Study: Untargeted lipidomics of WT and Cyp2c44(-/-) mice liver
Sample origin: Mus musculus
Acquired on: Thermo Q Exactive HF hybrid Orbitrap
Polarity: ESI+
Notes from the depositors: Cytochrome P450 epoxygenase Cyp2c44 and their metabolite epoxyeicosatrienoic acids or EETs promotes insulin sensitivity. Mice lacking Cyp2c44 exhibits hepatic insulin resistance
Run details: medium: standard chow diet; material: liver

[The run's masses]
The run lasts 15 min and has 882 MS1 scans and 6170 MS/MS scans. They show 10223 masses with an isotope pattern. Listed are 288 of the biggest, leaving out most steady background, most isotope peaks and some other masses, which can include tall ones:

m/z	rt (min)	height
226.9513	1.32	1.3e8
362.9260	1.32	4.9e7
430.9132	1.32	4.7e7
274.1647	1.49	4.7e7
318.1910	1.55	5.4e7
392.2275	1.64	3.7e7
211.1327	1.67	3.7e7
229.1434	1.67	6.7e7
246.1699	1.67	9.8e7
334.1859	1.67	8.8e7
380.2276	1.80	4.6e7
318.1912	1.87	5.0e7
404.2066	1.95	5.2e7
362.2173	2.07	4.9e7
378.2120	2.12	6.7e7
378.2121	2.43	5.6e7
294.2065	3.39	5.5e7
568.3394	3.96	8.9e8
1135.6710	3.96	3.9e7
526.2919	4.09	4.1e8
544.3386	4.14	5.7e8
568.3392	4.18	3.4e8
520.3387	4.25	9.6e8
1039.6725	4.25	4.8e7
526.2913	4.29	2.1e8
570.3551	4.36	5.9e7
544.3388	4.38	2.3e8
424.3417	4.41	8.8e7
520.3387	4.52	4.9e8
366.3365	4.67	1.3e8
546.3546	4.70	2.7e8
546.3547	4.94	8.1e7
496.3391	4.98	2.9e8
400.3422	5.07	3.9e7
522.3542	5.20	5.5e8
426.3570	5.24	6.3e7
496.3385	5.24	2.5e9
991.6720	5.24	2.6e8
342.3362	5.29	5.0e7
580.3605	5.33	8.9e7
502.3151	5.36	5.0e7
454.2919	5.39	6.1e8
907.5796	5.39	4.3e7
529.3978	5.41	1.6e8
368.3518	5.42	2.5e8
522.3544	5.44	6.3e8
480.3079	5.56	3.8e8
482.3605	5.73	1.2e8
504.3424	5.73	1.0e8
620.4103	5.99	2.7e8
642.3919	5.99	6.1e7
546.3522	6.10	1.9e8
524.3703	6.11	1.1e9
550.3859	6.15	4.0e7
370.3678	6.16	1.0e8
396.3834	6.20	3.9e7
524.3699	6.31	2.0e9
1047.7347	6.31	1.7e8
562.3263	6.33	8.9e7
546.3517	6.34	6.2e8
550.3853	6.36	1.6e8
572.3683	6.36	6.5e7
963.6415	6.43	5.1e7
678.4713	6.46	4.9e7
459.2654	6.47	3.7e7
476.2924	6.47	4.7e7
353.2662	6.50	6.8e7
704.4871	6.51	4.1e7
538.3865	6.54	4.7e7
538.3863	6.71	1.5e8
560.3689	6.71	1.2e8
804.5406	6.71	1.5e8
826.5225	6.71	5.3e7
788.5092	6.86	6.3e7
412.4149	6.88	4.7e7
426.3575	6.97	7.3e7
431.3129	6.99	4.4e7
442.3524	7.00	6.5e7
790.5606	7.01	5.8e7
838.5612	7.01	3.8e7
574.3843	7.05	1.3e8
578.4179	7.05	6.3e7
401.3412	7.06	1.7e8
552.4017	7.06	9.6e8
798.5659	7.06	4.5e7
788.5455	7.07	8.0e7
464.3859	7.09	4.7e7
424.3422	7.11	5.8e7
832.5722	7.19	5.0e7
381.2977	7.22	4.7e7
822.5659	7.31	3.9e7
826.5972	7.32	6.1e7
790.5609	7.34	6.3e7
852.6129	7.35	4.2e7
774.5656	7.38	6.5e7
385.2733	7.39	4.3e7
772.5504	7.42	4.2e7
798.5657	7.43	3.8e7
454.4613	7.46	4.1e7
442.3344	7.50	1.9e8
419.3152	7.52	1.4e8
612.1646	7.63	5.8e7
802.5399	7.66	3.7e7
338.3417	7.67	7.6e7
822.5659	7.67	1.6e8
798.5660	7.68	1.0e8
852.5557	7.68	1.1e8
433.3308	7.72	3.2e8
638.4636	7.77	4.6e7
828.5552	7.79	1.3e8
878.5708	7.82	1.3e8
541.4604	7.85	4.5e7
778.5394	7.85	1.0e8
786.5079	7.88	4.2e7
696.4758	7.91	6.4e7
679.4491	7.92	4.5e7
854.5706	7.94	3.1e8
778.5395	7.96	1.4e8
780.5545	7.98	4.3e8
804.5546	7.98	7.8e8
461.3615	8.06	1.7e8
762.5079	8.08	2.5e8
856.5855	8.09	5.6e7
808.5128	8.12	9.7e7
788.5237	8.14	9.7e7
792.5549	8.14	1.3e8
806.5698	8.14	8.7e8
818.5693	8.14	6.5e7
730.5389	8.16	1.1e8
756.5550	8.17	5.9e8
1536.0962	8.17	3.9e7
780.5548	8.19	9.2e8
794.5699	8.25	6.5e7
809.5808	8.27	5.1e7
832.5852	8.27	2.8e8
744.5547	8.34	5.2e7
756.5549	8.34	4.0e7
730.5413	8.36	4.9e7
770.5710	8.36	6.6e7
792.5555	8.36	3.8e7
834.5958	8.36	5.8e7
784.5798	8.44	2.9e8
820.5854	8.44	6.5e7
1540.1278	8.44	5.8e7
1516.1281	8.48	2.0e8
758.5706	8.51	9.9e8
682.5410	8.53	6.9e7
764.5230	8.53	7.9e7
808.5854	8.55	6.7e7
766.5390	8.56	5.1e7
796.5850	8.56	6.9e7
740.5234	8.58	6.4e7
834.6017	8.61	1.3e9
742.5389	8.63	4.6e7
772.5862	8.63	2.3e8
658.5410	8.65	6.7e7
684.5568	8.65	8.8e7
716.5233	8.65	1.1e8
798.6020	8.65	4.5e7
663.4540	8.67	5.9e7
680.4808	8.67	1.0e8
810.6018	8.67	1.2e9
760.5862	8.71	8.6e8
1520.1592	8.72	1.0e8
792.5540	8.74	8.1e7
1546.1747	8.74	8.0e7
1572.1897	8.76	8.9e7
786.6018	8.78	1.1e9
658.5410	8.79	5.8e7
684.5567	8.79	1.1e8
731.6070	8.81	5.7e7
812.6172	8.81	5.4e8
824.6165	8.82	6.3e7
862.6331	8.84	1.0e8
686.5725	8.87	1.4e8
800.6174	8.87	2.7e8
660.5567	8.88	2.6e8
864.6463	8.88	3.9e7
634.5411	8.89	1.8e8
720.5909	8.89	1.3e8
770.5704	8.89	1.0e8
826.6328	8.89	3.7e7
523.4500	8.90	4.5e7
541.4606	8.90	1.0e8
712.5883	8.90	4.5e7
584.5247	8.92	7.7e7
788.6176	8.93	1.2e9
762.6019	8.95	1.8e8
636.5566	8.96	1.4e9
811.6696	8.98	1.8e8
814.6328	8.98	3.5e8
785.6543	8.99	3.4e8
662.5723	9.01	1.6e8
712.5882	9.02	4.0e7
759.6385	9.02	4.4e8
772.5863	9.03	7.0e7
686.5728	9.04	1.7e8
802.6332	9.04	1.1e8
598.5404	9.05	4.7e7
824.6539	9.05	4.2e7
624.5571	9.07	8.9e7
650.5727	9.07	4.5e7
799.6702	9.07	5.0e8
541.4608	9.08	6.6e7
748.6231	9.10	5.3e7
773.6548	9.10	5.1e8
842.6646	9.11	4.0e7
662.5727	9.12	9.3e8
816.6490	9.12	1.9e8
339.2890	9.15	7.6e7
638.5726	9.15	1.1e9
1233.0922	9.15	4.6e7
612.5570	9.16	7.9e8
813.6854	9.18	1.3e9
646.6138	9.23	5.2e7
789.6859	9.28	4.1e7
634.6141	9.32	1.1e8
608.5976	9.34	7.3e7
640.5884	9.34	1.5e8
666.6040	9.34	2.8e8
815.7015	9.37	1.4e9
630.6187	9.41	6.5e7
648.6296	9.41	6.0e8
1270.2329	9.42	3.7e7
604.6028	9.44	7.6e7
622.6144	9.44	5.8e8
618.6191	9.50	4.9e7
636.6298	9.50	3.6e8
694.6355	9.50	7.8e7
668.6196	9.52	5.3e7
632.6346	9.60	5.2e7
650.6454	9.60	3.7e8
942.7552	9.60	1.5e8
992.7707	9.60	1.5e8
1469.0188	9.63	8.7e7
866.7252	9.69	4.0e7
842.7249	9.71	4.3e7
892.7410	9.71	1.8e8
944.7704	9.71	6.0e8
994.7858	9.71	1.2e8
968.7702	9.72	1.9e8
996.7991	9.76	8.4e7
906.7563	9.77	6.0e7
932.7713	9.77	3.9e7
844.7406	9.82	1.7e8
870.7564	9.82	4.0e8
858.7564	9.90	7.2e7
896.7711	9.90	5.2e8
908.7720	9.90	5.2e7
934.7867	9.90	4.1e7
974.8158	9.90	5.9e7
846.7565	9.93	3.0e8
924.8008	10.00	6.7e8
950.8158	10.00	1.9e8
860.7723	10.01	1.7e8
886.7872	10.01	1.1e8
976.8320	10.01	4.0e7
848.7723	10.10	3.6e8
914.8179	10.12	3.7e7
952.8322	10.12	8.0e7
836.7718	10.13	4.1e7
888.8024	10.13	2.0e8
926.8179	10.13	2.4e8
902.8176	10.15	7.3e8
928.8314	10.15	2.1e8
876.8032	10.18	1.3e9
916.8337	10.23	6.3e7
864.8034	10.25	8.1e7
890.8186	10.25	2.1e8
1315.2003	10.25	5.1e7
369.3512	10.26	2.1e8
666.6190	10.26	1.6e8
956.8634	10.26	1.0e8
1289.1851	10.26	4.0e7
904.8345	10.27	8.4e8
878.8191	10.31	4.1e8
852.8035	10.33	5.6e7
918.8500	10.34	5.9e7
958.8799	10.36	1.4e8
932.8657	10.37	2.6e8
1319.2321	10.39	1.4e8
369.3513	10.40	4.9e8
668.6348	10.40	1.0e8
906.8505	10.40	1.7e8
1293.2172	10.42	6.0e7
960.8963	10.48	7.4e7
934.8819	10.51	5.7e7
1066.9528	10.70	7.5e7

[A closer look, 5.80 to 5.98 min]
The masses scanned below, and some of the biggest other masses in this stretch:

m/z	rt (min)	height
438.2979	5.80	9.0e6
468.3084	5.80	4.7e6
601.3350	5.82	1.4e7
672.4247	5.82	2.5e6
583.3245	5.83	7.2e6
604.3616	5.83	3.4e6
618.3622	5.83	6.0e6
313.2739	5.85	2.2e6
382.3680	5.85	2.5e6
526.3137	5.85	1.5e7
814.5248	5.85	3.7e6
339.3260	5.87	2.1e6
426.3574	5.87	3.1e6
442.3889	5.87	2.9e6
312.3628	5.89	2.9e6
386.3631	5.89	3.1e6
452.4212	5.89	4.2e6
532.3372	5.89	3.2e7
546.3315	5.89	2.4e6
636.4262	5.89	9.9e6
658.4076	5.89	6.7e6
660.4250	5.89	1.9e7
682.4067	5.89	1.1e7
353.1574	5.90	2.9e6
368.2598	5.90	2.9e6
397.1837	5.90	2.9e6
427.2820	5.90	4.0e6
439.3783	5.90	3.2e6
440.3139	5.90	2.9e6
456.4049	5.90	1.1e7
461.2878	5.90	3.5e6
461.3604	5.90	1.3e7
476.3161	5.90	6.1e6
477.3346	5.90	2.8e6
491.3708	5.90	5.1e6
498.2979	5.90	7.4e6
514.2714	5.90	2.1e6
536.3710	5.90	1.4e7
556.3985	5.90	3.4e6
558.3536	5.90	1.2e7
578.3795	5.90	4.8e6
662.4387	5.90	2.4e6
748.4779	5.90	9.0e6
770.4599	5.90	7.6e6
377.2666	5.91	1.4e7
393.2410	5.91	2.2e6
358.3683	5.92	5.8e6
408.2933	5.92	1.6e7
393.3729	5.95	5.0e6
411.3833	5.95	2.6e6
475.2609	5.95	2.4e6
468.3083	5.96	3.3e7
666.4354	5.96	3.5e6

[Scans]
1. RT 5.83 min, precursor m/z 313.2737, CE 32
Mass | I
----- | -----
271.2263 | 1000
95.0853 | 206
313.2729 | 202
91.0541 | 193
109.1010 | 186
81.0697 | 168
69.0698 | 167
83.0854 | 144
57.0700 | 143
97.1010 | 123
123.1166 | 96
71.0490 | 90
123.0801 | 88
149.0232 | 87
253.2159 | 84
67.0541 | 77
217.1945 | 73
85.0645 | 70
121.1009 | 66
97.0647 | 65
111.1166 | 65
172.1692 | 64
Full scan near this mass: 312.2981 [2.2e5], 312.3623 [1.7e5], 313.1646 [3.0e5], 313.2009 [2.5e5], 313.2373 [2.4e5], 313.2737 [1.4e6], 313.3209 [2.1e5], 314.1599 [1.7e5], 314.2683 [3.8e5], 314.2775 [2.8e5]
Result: Losses from the precursor: C3H6 to 271.2263. Peaks explained: 271.2263 C16H31O3+, 95.0853 C7H11+. C19H37O3+; most likely C19H36O3 as [M+H]+. No structure assigned.

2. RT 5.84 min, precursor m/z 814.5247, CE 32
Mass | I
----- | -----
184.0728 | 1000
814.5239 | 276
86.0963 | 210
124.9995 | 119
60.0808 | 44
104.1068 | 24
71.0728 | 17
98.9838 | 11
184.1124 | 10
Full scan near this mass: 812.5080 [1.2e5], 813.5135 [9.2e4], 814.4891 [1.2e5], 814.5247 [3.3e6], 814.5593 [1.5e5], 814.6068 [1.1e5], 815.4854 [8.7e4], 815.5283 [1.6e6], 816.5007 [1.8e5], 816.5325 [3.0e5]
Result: Fragments: 184.0728 C5H15NO4P+, 124.9995 C2H6O4P+, 86.0963 C5H12N+, 60.0808 C3H10N+. Best ion formula, uncertain: C43H77NO11P+. Likely class: Glycerophospholipids.

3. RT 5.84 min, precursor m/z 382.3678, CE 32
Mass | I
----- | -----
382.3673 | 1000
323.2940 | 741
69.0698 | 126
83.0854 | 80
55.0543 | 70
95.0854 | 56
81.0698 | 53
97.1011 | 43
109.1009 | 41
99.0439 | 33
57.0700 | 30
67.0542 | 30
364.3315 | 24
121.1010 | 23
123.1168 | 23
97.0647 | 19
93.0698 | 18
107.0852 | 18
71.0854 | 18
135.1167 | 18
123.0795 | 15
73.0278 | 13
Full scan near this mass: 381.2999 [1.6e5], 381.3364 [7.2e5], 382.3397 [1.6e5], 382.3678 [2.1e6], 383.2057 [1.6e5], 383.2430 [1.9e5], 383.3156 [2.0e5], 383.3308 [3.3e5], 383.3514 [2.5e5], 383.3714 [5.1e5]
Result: Assigned product ions: 323.2940 C21H39O2+, 83.0854 C6H11+, 69.0698 C5H9+. C24H48NO2+; most likely C24H48NO2 as [M]+. No structure assigned. Likely class: Organonitrogen compounds.

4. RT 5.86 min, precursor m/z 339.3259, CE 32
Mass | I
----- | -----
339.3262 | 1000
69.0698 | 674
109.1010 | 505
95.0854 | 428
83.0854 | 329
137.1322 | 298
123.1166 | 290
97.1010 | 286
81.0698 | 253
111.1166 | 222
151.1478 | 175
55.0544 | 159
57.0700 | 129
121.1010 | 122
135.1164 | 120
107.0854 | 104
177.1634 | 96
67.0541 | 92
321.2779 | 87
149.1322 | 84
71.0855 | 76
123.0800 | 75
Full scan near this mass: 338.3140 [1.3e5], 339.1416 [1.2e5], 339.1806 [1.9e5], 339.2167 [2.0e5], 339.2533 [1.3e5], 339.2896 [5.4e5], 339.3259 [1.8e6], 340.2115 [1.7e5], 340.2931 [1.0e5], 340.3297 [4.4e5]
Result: Fragments: 109.1010 C8H13+, 95.0854 C7H11+, 83.0854 C6H11+, 69.0698 C5H9+. C22H43O2+; most likely C22H44O3 as [M+H-H2O]+. No structure assigned.

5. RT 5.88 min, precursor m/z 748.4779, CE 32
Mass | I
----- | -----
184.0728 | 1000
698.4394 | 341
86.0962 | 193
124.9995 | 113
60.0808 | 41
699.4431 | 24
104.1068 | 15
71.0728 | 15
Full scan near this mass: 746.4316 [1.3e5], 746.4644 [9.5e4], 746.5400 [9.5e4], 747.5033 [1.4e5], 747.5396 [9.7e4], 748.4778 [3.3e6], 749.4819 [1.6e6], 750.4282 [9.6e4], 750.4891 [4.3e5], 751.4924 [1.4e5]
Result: Tentatively the lipid PC 30:3;O3 (C38H70NO11P, [M+H]+).

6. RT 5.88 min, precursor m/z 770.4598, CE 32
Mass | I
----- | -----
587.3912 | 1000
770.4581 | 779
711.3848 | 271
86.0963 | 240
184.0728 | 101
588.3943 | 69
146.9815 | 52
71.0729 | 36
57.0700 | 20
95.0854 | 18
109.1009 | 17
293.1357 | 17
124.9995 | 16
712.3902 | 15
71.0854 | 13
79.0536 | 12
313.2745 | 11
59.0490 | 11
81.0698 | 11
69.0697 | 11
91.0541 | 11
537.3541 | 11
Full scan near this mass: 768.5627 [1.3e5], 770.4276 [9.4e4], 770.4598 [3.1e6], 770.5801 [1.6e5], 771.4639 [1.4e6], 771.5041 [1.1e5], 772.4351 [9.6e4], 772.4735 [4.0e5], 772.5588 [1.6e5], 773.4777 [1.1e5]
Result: Comes out with scan 5, and together they fit one molecule, C38H70NO11P, as [M+H]+ there and [M+Na]+ here. Losses from the precursor: C3H9N to 711.3848. Tentatively the lipid PC 30:3;O3 (C38H70NO11P, [M+Na]+). Another ion of the same compound would help confirm this.

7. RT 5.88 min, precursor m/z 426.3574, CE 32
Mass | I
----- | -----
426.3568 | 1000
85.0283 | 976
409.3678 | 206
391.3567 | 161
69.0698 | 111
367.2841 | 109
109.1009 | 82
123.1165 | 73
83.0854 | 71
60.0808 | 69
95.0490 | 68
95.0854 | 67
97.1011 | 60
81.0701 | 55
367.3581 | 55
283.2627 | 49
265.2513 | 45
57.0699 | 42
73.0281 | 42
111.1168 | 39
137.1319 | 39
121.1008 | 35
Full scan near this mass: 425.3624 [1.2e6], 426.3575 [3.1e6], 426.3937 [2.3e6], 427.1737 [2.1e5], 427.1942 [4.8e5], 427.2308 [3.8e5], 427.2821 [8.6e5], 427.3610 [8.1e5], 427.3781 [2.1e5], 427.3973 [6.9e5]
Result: Assigned ions: 367.2841 C22H39O4+, 109.1009 C8H13+, 85.0283 C4H5O2+, 69.0698 C5H9+. acylcarnitine; CAR 18:1; C25H47NO4; [M+H]+.

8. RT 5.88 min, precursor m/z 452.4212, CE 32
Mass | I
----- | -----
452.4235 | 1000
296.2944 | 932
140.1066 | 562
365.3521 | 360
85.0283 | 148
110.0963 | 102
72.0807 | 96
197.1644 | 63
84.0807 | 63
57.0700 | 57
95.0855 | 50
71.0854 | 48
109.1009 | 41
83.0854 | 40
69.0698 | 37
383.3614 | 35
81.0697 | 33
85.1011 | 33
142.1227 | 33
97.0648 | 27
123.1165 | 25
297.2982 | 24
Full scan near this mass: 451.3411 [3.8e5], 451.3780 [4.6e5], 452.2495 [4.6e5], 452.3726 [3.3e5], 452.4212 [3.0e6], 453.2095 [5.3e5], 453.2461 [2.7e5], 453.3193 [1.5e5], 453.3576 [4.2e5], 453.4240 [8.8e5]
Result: Low-mass fragments fit 110.0963 C7H12N+, 85.0283 C4H5O2+, 84.0807 C5H10N+, 72.0807 C4H10N+, 57.0700 C4H9+. Formula candidates: C27H54N3O2+, score 0.20.

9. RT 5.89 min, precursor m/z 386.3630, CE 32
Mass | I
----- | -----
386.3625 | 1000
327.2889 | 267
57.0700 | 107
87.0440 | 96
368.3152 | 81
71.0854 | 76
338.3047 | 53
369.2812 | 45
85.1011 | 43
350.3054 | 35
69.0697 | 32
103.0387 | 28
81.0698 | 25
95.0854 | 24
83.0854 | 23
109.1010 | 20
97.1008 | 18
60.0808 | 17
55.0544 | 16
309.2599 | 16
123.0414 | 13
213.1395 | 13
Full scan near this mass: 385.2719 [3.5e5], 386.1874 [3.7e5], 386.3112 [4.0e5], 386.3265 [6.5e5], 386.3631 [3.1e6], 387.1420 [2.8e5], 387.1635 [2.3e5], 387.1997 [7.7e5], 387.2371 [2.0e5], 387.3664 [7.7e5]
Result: Fragments: 327.2889 C20H39O3+, 87.0440 C4H7O2+, 57.0700 C4H9+. Composition C23H48NO3+; not identified further.

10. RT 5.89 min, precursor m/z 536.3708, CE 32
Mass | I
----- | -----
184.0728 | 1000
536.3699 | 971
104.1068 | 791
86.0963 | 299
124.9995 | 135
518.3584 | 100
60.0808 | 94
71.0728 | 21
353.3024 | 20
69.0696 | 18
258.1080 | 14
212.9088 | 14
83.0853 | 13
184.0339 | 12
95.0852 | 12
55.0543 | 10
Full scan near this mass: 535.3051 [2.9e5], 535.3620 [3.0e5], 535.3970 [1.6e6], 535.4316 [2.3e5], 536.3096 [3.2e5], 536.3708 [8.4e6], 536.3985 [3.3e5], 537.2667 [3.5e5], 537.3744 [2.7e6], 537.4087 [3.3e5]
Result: Lipid: LPC 19:1 (C27H54NO7P, [M+H]+).

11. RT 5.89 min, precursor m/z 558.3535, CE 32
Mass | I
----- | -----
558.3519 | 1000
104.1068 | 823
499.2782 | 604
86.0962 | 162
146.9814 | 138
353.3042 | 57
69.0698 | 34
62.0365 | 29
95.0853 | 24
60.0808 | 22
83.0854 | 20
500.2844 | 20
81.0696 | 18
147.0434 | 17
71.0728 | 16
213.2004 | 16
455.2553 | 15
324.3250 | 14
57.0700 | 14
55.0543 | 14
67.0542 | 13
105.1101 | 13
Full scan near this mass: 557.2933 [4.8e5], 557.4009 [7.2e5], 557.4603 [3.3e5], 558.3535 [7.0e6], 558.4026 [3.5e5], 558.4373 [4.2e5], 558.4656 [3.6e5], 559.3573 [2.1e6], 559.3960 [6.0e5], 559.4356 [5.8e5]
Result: Appears at about the same time as scan 10, and the two masses fit one molecule, C27H54NO7P, as [M+H]+ there and [M+Na]+ here. Losses from the precursor: C3H9N to 499.2782. Fragments: 499.2782 C24H45NaO7P+, 146.9814 C2H5NaO4P+, 104.1068 C5H14NO+, 86.0962 C5H12N+. Tentatively the lipid LPC 19:1 (C27H54NO7P, [M+Na]+).

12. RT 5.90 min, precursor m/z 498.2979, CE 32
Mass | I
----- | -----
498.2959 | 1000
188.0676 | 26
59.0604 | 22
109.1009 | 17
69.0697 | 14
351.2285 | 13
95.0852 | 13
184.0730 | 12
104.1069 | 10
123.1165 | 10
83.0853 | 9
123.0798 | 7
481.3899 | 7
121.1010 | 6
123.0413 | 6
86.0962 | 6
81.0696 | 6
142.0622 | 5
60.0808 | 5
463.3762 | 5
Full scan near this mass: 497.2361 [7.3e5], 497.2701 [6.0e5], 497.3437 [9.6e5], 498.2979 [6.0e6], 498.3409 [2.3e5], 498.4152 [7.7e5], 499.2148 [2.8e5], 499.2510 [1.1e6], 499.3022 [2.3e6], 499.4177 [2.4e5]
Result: Low-mass fragments fit 109.1009 C8H13+, 104.1069 C5H14NO+, 95.0852 C7H11+, 69.0697 C5H9+, 59.0604 C2H7N2+. Possible markers: 104.1069 (choline).

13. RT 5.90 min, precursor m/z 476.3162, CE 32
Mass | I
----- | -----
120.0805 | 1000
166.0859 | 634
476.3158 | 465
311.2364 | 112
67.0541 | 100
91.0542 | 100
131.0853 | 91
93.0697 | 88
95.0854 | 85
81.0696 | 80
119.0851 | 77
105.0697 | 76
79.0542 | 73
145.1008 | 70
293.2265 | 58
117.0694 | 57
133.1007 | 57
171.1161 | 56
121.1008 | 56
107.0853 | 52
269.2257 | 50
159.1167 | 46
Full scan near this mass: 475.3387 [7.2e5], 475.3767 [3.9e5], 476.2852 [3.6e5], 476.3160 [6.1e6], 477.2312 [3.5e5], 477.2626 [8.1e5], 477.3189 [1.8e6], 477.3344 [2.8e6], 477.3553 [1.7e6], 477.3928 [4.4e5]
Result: Assigned product ions: 311.2364 C22H31O+, 166.0859 C9H12NO2+, 131.0853 C10H11+, 120.0805 C8H10N+, 91.0542 C7H7+, 67.0541 C5H7+. C31H42NO3+; most likely C31H41NO3 as [M+H]+. No structure assigned.

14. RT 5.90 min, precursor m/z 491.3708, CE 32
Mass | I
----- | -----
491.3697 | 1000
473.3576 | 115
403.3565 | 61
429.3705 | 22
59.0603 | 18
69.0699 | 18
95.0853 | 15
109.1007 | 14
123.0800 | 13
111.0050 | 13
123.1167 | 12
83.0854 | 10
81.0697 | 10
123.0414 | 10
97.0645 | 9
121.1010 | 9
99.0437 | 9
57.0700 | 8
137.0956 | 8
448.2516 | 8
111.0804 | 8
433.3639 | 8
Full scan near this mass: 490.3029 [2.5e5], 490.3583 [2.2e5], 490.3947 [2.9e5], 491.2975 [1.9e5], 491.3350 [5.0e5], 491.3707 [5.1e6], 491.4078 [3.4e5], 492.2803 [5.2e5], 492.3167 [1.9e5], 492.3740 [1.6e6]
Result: Losses from the precursor: H2O to 473.3576. C28H52NaO5+; most likely C28H52O5 as [M+Na]+. No structure assigned. Another ion of the same compound would help confirm this.

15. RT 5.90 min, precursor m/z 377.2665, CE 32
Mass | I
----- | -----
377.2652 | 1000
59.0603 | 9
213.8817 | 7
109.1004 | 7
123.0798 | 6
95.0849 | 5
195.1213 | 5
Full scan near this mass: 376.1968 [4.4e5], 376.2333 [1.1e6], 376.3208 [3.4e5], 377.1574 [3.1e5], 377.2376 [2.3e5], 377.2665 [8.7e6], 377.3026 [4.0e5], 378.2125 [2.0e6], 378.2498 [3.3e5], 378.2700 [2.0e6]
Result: Best ion formula, uncertain: C21H38NaO4+. Another ion of the same compound would help confirm this.

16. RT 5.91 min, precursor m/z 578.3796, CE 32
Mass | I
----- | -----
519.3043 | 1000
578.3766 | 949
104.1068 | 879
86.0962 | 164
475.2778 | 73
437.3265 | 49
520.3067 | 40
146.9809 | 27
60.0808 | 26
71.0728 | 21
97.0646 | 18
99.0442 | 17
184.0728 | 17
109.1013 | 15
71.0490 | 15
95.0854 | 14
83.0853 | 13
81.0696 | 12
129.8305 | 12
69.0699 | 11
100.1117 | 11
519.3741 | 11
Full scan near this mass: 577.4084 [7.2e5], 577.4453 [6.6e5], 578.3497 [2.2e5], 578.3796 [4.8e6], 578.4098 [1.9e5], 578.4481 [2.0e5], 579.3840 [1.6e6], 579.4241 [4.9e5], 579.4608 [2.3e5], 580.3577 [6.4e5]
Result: Peaks explained: 519.3043 C24H49NaO8P+, 104.1068 C5H14NO+. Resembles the [M+Na]+ spectrum of LPC O-18:0 (m/z 532.3737); the precursor differs by +CH2O2. So [M+Na]+ of C27H58NO8P. The link is tentative.

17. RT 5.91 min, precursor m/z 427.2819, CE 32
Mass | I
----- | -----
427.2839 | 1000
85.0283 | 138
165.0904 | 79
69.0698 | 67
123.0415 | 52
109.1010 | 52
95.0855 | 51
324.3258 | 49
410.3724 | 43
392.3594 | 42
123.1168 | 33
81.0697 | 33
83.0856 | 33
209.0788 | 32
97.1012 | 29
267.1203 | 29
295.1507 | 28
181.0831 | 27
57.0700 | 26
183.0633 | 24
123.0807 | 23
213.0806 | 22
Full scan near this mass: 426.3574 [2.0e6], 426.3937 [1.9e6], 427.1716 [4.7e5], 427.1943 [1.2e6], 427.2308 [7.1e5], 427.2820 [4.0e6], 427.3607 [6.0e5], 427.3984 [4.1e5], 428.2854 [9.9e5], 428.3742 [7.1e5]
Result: C25H40NaO4+; most likely C25H40O4 as [M+Na]+. No structure assigned. Another ion of the same compound would help confirm this.

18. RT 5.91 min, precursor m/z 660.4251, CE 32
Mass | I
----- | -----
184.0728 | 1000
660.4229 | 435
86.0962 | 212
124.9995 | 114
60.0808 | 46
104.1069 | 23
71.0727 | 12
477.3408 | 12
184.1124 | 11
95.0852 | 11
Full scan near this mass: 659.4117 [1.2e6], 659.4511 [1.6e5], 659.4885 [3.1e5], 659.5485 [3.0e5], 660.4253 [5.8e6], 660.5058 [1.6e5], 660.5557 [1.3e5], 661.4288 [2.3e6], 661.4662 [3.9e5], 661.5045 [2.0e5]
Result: Peaks explained: 184.0728 C5H15NO4P+, 124.9995 C2H6O4P+, 86.0962 C5H12N+. Tentatively the lipid PC 26:2;O2 (C34H64NO10P, [M+H-H2O]+).

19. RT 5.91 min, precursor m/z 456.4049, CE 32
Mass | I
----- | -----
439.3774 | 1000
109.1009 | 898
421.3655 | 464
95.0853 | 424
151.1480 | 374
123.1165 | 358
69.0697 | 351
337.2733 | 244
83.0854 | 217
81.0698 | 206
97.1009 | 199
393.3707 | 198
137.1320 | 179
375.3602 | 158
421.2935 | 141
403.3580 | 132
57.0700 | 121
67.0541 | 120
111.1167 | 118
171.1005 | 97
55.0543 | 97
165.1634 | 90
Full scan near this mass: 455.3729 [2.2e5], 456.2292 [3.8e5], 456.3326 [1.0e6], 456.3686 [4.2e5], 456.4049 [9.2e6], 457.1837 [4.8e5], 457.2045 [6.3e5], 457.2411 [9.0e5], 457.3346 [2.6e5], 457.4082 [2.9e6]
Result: Assigned ions: 439.3774 C27H51O4+, 421.3655 C27H49O3+, 151.1480 C11H19+, 109.1009 C8H13+, 95.0853 C7H11+, 69.0697 C5H9+. Composition C27H54NO4+; not identified further.

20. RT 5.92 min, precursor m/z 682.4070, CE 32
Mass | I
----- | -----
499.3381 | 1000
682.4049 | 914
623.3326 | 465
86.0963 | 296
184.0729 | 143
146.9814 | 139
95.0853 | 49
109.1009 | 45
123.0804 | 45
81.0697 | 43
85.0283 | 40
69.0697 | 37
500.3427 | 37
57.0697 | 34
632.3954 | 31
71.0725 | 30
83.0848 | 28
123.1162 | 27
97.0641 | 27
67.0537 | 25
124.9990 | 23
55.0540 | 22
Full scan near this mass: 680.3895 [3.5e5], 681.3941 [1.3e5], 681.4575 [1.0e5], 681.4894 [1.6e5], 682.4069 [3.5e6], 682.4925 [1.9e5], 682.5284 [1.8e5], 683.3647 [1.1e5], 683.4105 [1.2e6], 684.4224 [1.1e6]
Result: Losses from the precursor: C3H9N to 623.3326. Assigned ions: 623.3326 C31H53NaO9P+, 146.9814 C2H5NaO4P+, 86.0963 C5H12N+. C34H62NNaO9P+; most likely C34H62NO9P as [M+Na]+. No structure assigned.

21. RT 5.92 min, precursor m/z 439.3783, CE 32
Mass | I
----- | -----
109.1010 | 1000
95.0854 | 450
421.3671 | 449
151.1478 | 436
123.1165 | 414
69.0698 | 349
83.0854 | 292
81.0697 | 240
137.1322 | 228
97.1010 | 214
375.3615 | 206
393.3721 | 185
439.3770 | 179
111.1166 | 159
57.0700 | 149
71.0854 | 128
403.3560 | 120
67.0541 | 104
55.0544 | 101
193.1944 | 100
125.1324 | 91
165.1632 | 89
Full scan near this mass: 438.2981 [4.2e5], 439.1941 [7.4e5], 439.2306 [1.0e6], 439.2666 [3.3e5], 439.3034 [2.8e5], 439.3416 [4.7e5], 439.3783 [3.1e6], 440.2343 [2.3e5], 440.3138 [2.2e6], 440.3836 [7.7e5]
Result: Appears at about the same time as scan 19, and the two masses fit one molecule, C27H50O4, as [M+NH4]+ there and [M+H]+ here. That would make the ion C27H51O4+.

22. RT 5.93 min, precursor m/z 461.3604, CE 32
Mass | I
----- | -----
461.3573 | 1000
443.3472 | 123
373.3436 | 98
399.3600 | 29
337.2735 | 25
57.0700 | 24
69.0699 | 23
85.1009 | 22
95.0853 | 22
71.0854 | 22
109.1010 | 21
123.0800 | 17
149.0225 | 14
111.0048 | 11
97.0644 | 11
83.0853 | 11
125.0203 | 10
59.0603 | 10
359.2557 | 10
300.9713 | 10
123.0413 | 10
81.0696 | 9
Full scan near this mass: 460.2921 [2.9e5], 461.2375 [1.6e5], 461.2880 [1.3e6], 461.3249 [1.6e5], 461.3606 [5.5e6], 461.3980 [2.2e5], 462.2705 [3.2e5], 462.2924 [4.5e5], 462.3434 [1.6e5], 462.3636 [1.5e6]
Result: Elutes with scan 21, and the two masses fit one molecule, C27H50O4, as [M+H]+ there and [M+Na]+ here. That would make the ion C27H50NaO4+.

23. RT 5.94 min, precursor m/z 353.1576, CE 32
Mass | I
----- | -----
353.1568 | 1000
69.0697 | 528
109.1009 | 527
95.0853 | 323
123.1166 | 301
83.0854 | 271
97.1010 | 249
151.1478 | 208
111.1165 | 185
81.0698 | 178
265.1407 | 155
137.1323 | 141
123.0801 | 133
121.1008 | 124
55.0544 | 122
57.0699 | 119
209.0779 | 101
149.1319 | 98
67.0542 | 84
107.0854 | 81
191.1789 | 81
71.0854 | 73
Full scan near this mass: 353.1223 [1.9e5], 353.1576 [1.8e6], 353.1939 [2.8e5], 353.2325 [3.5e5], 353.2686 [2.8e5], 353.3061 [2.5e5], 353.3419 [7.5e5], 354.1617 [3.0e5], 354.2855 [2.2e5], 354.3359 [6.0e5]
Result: C16H26NaO7+; most likely C16H26O7 as [M+Na]+. No structure assigned. The spectrum may be mixed.

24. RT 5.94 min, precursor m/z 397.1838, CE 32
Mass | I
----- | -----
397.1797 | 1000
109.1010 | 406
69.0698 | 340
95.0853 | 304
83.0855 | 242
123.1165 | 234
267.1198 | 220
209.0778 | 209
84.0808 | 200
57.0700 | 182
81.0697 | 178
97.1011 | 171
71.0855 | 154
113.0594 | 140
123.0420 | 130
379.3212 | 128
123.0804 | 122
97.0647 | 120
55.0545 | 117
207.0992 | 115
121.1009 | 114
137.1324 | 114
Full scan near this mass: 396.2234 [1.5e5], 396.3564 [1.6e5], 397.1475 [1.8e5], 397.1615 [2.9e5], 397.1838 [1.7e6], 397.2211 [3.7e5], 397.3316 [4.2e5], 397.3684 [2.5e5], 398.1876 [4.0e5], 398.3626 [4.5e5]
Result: Low-mass fragments fit 109.1010 C8H13+, 95.0853 C7H11+, 84.0808 C5H10N+, 83.0855 C6H11+, 69.0698 C5H9+. Possible markers: 84.0808 (lysine or pipecolate immonium). The spectrum may be mixed.

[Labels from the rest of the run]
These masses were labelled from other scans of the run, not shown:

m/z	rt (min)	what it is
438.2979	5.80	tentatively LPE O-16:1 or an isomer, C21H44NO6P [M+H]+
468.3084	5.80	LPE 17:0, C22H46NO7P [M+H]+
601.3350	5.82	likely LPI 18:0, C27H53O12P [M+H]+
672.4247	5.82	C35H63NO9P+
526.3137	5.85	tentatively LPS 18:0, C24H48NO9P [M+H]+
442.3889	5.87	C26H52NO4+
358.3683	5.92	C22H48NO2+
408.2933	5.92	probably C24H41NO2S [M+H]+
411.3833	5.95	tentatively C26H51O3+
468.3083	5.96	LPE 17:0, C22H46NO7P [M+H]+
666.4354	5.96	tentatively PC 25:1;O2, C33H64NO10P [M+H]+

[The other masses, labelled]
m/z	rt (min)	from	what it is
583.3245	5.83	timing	probably [M+H-H2O]+ of the molecule that gives 601.3350 (likely LPI 18:0)
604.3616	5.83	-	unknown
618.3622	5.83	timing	probably [M+NH4]+ of the molecule that gives 601.3350 (likely LPI 18:0)
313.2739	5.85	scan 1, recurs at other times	probably C19H36O3 [M+H]+ (perhaps background, or a peak's tail)
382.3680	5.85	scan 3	probably C24H48NO2 [M]+
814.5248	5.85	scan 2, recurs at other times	tentatively C43H77NO11P+ (perhaps background, or a peak's tail)
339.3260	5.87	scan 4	probably C22H44O3 [M+H-H2O]+
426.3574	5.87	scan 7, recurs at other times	CAR 18:1, C25H47NO4 [M+H]+ (perhaps background, or a peak's tail)
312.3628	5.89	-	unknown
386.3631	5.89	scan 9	C23H48NO3+
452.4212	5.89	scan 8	unknown
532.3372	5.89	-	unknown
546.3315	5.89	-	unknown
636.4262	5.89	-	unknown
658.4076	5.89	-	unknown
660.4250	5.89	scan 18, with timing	tentatively PC 26:2;O2, C34H64NO10P [M+H-H2O]+, though it may just be [M+H]+ of the molecule that gives 682.4067 (C34H62NO9P)
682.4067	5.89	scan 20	probably C34H62NO9P [M+Na]+
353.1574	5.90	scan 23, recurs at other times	probably C16H26O7 [M+Na]+ (the spectrum may be mixed) (perhaps background, or a peak's tail)
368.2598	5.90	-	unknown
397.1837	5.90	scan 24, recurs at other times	unknown (perhaps background, or a peak's tail)
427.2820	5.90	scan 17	probably C25H40O4 [M+Na]+
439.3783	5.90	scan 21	probably C27H50O4 [M+H]+ (the spectrum may be mixed)
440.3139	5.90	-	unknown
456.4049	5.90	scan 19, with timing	probably [M+NH4]+ of the molecule that gives 439.3783 (C27H50O4)
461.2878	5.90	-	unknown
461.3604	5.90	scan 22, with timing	probably [M+Na]+ of the molecule that gives 439.3783 (C27H50O4)
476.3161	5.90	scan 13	probably C31H41NO3 [M+H]+
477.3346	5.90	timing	probably [M+K]+ of the molecule that gives 439.3783 (C27H50O4)
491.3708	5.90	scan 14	probably C28H52O5 [M+Na]+
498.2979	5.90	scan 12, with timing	probably [M+Na]+ of the molecule that gives 476.3161 (C31H41NO3)
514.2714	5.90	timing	probably [M+K]+ of the molecule that gives 476.3161 (C31H41NO3)
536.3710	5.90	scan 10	LPC 19:1, C27H54NO7P [M+H]+
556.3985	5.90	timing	probably [M+H]+ of the molecule that gives 578.3795 (C27H58NO8P)
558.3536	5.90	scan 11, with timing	probably [M+Na]+ of the molecule that gives 536.3710 (LPC 19:1)
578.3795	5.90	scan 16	probably C27H58NO8P [M+Na]+
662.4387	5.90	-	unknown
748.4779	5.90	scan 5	tentatively PC 30:3;O3, C38H70NO11P [M+H]+
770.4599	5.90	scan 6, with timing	probably [M+Na]+ of the molecule that gives 748.4779 (tentatively PC 30:3;O3)
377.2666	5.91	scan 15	tentatively C21H38NaO4+
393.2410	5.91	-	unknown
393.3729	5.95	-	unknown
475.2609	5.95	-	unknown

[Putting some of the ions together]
- At 5.82 min, 3 masses probably come from one molecule, likely LPI 18:0 (C27H53O12P): 601.3350 [M+H]+, 618.3622 [M+NH4]+ and 583.3245 [M+H-H2O]+.
- At 5.90 min, 2 masses probably come from one molecule, LPC 19:1 (C27H54NO7P): 536.3710 [M+H]+ and 558.3536 [M+Na]+.
- At 5.90 min, 2 masses probably come from one molecule, tentatively PC 30:3;O3 (C38H70NO11P): 748.4779 [M+H]+ and 770.4599 [M+Na]+.
- At 5.90 min, 3 masses probably come from one molecule, C31H41NO3: 476.3161 [M+H]+, 498.2979 [M+Na]+ and 514.2714 [M+K]+.
- At 5.90 min, 2 masses probably come from one molecule, C27H58NO8P: 578.3795 [M+Na]+ and 556.3985 [M+H]+.
- At 5.90 min, 4 masses probably come from one molecule, C27H50O4: 439.3783 [M+H]+, 461.3604 [M+Na]+, 456.4049 [M+NH4]+ and 477.3346 [M+K]+.